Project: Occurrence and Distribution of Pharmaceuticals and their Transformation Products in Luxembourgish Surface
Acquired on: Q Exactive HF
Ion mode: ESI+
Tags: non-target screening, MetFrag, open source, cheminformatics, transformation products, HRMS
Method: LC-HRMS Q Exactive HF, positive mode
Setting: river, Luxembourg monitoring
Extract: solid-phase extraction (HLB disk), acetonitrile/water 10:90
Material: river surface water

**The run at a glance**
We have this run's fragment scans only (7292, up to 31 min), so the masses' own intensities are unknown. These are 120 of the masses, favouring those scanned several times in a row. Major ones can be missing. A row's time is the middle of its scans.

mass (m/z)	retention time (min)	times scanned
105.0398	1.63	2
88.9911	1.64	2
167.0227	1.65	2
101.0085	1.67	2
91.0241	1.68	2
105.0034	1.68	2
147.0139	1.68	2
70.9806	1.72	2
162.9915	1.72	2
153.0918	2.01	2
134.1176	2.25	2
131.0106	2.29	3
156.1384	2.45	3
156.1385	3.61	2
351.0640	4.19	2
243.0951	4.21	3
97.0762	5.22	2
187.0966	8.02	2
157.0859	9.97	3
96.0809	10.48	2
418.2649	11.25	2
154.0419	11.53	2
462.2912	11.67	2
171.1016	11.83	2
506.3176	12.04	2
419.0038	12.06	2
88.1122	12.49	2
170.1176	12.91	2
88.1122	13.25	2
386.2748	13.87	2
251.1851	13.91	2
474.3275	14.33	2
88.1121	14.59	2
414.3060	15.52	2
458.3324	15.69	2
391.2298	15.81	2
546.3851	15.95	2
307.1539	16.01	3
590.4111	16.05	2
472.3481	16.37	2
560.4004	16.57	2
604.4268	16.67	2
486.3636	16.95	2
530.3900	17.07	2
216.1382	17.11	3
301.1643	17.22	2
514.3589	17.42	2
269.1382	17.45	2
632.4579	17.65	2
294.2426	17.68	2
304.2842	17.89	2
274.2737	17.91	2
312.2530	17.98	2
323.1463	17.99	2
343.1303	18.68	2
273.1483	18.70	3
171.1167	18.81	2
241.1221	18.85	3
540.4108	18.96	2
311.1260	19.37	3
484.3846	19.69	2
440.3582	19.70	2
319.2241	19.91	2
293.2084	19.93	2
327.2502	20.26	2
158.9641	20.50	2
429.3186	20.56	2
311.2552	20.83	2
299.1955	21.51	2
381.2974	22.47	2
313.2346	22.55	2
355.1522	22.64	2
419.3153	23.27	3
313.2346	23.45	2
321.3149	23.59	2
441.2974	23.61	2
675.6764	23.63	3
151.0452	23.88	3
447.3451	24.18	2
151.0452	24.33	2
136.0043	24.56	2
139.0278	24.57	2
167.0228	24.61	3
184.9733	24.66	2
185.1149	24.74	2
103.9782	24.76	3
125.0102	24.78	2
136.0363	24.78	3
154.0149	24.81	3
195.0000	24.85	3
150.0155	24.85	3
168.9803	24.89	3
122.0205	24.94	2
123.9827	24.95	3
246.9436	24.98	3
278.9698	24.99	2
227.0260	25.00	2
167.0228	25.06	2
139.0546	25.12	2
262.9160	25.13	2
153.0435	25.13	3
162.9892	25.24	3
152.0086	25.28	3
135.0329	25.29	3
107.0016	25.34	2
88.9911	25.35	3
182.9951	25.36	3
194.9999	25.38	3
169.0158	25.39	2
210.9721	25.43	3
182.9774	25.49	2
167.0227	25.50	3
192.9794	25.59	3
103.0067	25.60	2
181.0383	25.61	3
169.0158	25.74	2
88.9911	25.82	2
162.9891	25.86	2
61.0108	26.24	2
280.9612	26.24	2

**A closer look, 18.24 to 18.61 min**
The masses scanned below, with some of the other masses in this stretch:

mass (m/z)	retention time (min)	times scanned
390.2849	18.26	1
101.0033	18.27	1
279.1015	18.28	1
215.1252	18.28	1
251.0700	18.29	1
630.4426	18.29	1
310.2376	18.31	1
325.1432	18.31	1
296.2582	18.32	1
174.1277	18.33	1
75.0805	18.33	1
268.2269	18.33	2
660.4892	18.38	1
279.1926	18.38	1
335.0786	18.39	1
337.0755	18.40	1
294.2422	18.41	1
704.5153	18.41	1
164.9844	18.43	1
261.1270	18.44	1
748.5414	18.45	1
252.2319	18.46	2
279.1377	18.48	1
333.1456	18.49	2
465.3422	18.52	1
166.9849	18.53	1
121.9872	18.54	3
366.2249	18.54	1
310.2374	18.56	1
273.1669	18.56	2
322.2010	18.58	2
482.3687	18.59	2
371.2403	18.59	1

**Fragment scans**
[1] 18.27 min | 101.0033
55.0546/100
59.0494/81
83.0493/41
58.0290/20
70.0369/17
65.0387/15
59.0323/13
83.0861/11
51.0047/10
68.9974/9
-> The ion is C2H6NaOS+. Another ion of the same compound would help confirm this.

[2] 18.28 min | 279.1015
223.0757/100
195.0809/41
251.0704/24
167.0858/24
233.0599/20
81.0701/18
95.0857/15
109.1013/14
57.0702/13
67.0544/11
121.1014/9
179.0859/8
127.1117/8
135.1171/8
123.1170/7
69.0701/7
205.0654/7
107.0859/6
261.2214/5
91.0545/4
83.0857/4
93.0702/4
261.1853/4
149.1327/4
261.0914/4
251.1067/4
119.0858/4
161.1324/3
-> Losses from the precursor: C2H4 to 251.0704, C2H6O to 233.0599. Fragment formulas: 251.0704 C16H11O3+, 233.0599 C16H9O2+, 223.0757 C15H11O2+, 195.0809 C14H11O+, 167.0858 C13H11+, 81.0701 C6H9+. Ion C18H15O3+, likely [M+H]+ of C18H14O3; structure open. Estimated probability 0.79.
Possible structures (probability): 2-ethoxy-3-phenylnaphthalene-1,4-dione, CCOC1=C(c2ccccc2)C(=O)c2ccccc2C1=O as [M+H]+ (49%); 2-ethoxy-6-phenylnaphthalene-1,4-dione, CCOC1=CC(=O)c2cc(-c3ccccc3)ccc2C1=O as [M+H]+ (7%); ethyl 2-[3-(2-hydroxyphenyl)prop-2-enoyl]benzoate, CCOC(=O)c1ccccc1C(=O)C=Cc1ccccc1O as [M+H-H2O]+ (4%); CCOC1=C(c2ccccc2)C(=O)C(=O)c2ccccc21 as [M+H]+ (in silico) (3%); none of these (37%)

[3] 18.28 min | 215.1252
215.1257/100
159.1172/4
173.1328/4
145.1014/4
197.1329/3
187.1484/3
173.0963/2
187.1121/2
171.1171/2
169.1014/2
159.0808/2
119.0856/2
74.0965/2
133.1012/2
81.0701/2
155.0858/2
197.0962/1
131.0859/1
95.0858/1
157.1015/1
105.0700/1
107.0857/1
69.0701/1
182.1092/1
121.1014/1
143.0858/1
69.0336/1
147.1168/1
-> Fragments with one fitting formula: 74.0965 C4H12N+. No formula scored well. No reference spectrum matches.

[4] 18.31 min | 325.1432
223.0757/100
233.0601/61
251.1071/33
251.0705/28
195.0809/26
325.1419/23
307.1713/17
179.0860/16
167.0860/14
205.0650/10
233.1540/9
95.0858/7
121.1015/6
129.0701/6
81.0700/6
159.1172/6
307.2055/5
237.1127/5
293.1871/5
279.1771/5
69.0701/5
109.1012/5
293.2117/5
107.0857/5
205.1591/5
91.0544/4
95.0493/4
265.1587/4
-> Losses from the precursor: C6H10O4 to 179.0860. Fragments: 251.1071 C17H15O2+, 251.0705 C16H11O3+, 223.0757 C15H11O2+, 195.0809 C14H11O+, 179.0860 C14H11+, 167.0860 C13H11+. Ion C20H21O4+, likely [M+H]+ of C20H20O4; structure open. Estimated probability 0.82.

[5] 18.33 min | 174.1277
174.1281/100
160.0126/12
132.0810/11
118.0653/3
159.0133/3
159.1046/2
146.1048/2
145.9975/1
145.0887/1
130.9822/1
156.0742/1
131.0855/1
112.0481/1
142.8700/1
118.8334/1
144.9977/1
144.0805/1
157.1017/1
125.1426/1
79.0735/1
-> Losses from the precursor: C3H6 to 132.0810, C4H8 to 118.0653. Peaks explained: 132.0810 C9H10N+, 131.0855 C10H11+, 118.0653 C8H8N+. Ion C12H16N+, likely [M+H]+ of C12H15N; structure open.

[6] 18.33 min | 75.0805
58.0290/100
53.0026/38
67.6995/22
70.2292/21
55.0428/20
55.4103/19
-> Ion C4H11O+, likely [M+H]+ of C4H10O; structure open.

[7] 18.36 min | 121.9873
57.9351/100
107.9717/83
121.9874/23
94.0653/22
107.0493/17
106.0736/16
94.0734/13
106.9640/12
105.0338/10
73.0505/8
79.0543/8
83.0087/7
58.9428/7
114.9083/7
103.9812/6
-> Likely inorganic or metal-containing ion. This scan alone may not settle the call. Estimated probability 0.78.

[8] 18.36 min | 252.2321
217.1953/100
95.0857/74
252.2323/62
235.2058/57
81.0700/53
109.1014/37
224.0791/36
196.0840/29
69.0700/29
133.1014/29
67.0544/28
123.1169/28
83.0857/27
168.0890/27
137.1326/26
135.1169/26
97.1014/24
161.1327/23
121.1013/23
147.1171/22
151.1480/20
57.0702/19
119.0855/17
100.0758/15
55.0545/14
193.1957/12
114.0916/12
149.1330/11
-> Losses from the precursor: NH3 to 235.2058, H2O + NH3 to 217.1953. Peaks explained: 235.2058 C16H27O+, 217.1953 C16H25+, 95.0857 C7H11+. A weak lead: FA 16:2 amide, C16H29NO, [M+H]+. Estimated probability 0.53.

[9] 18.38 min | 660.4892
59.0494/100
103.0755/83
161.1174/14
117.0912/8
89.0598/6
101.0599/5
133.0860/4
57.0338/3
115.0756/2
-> Ion C32H70NO12+, likely [M+NH4]+ of C32H66O12; structure open. Estimated probability 0.85. Class: Organooxygen compounds.

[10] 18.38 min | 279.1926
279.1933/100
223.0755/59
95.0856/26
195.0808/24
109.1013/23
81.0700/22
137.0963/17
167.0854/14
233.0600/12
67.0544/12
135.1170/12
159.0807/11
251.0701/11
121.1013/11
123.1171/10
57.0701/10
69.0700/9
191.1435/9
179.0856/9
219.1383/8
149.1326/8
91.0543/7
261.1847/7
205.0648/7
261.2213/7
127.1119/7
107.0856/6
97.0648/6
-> Tentative composition C15H28NaO3+. Another ion of the same compound would help confirm this. Estimated probability 0.68.

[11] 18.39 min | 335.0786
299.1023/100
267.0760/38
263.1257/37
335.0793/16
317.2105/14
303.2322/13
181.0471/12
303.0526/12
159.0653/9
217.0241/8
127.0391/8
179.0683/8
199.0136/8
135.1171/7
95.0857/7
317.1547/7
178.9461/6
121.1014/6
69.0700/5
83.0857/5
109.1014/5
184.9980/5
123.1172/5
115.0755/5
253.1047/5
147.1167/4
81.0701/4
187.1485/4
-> Losses from the precursor: CH4O to 303.0526, HCl to 299.1023. Fragments with one fitting formula: 135.1171 C10H15+, 121.1014 C9H13+, 95.0857 C7H11+, 83.0857 C6H11+, 69.0700 C5H9+. No formula scored well. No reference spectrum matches.

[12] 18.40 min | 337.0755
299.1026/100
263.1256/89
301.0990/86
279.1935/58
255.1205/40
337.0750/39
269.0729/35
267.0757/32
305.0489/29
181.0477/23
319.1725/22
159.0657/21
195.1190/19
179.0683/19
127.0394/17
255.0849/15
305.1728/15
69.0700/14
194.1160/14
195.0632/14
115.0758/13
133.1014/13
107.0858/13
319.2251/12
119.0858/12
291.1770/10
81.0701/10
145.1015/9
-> Losses from the precursor: CH4O to 305.0489, HCl to 301.0990. Fragments with one fitting formula: 133.1014 C10H13+, 127.0394 C6H7O3+, 115.0758 C6H11O2+, 107.0858 C8H11+, 69.0700 C5H9+. No formula scored well. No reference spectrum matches.

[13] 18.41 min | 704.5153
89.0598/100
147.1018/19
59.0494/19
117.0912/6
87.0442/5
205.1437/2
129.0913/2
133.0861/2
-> Assigned ions: 147.1018 C7H15O3+, 117.0912 C6H13O2+, 89.0598 C4H9O2+, 87.0442 C4H7O2+, 59.0494 C3H7O+. Ion C34H74NO13+, likely [M+NH4]+ of C34H70O13; structure open. Estimated probability 0.92. Class: Organooxygen compounds.

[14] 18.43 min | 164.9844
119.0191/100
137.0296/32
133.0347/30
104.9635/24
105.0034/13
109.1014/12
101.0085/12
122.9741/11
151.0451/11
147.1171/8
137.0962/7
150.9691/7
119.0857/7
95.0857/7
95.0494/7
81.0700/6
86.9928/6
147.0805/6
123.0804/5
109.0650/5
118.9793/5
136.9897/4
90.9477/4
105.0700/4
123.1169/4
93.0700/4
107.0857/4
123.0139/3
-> Losses from the precursor: C2H2O to 122.9741, C2H4O2 to 104.9635. No formula scored well. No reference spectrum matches.

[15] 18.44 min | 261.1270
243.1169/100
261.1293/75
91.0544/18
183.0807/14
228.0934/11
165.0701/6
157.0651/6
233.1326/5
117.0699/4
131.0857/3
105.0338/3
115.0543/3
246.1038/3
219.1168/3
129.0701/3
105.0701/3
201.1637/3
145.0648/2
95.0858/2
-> Fragment formulas: 243.1169 C19H15+, 183.0807 C13H11O+, 91.0544 C7H7+. The ion is C19H17O+. Estimated probability 0.99.

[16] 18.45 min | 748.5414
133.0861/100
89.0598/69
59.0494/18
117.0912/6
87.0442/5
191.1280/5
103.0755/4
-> Fragment formulas: 133.0861 C6H13O3+, 89.0598 C4H9O2+. Tentative composition C36H78NO14+. Estimated probability 0.53. Class: Organooxygen compounds.

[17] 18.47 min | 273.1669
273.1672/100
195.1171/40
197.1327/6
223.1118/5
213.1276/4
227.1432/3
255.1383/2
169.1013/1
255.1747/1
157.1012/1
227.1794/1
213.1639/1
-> Ranked ion formulas (unconfirmed): C18H25S+ 0.11. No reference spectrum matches.

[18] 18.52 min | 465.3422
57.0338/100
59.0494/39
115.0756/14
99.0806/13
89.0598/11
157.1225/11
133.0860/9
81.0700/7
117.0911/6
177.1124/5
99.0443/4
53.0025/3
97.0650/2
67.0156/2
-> Fragment formulas: 115.0756 C6H11O2+, 59.0494 C3H7O+, 57.0338 C3H5O+. The ion is C24H49O8+. Estimated probability 0.99. Class: Organooxygen compounds.

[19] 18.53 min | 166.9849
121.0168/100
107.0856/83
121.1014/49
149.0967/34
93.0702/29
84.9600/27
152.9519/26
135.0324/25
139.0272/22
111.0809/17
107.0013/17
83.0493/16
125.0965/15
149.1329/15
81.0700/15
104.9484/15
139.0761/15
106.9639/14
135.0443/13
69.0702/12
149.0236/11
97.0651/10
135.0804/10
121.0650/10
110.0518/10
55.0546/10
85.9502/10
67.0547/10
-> Likely inorganic or metal-containing ion. This scan alone may not settle the call. Estimated probability 0.78.

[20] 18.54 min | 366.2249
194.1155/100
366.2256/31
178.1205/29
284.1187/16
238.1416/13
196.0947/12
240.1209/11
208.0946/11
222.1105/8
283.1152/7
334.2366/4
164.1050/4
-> Tentative composition C18H33NNaO5+. Another ion of the same compound would help confirm this. Estimated probability 0.69.

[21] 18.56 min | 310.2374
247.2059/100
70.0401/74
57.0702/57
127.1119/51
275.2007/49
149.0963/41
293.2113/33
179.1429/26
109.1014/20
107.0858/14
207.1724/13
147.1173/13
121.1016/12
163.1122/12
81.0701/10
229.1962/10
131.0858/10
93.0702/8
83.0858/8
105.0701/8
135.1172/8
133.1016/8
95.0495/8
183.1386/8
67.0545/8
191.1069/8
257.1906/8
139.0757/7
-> Losses from the precursor: NH3 to 293.2113, H2O + NH3 to 275.2007. Assigned product ions: 247.2059 C17H27O+, 127.1119 C8H15O+, 57.0702 C4H9+. Tentative composition C18H32NO3+. Estimated probability 0.79.

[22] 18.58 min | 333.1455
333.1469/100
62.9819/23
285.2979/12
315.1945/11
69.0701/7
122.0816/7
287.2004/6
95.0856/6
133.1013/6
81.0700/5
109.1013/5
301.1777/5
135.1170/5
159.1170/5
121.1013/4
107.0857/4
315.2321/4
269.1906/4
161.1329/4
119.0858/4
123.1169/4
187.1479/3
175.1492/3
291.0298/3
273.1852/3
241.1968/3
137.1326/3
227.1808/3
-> Tentative composition C17H21N2O5+. The call may need more than this one scan. Estimated probability 0.56.

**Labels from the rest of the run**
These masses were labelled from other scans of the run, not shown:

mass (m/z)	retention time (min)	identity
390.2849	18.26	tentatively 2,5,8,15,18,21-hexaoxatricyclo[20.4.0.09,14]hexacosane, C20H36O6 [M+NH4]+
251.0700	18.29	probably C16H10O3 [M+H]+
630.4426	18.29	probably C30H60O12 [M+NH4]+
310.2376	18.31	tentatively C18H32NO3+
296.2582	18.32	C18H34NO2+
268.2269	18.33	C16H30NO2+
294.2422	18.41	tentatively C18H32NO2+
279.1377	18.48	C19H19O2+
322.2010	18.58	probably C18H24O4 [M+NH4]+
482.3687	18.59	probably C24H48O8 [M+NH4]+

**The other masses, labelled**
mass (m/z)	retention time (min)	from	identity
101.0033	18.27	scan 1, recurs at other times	probably C2H6NaOS+ (perhaps background, or a peak's tail)
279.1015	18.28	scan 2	probably C18H14O3 [M+H]+
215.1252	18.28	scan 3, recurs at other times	unknown (perhaps background, or a peak's tail)
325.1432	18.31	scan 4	probably C20H20O4 [M+H]+
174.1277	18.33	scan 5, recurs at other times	probably C12H15N [M+H]+ (perhaps background, or a peak's tail)
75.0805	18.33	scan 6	probably C4H10O [M+H]+
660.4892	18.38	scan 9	probably C32H66O12 [M+NH4]+
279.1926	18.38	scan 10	tentatively C15H28NaO3+
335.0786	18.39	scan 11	unknown
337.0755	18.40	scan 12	unknown
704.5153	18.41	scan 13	probably C34H70O13 [M+NH4]+
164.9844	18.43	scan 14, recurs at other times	unknown (perhaps background, or a peak's tail)
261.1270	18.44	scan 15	C19H17O+
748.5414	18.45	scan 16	tentatively C36H78NO14+
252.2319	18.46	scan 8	tentatively FA 16:2 amide, C16H29NO [M+H]+
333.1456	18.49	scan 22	tentatively C17H21N2O5+
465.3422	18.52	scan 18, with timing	probably [M+H]+ of the molecule that gives 482.3687 (C24H48O8)
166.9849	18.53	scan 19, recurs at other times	probably an inorganic or metal-containing ion (perhaps background, or a peak's tail)
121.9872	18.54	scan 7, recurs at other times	probably an inorganic or metal-containing ion (perhaps background, or a peak's tail)
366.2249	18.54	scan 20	tentatively C18H33NNaO5+
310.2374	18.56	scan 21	tentatively C18H32NO3+
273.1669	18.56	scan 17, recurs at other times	unknown (perhaps background, or a peak's tail)
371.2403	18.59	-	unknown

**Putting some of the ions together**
- At 18.59 min, 2 masses probably come from one molecule, C24H48O8: 482.3687 [M+NH4]+ and 465.3422 [M+H]+.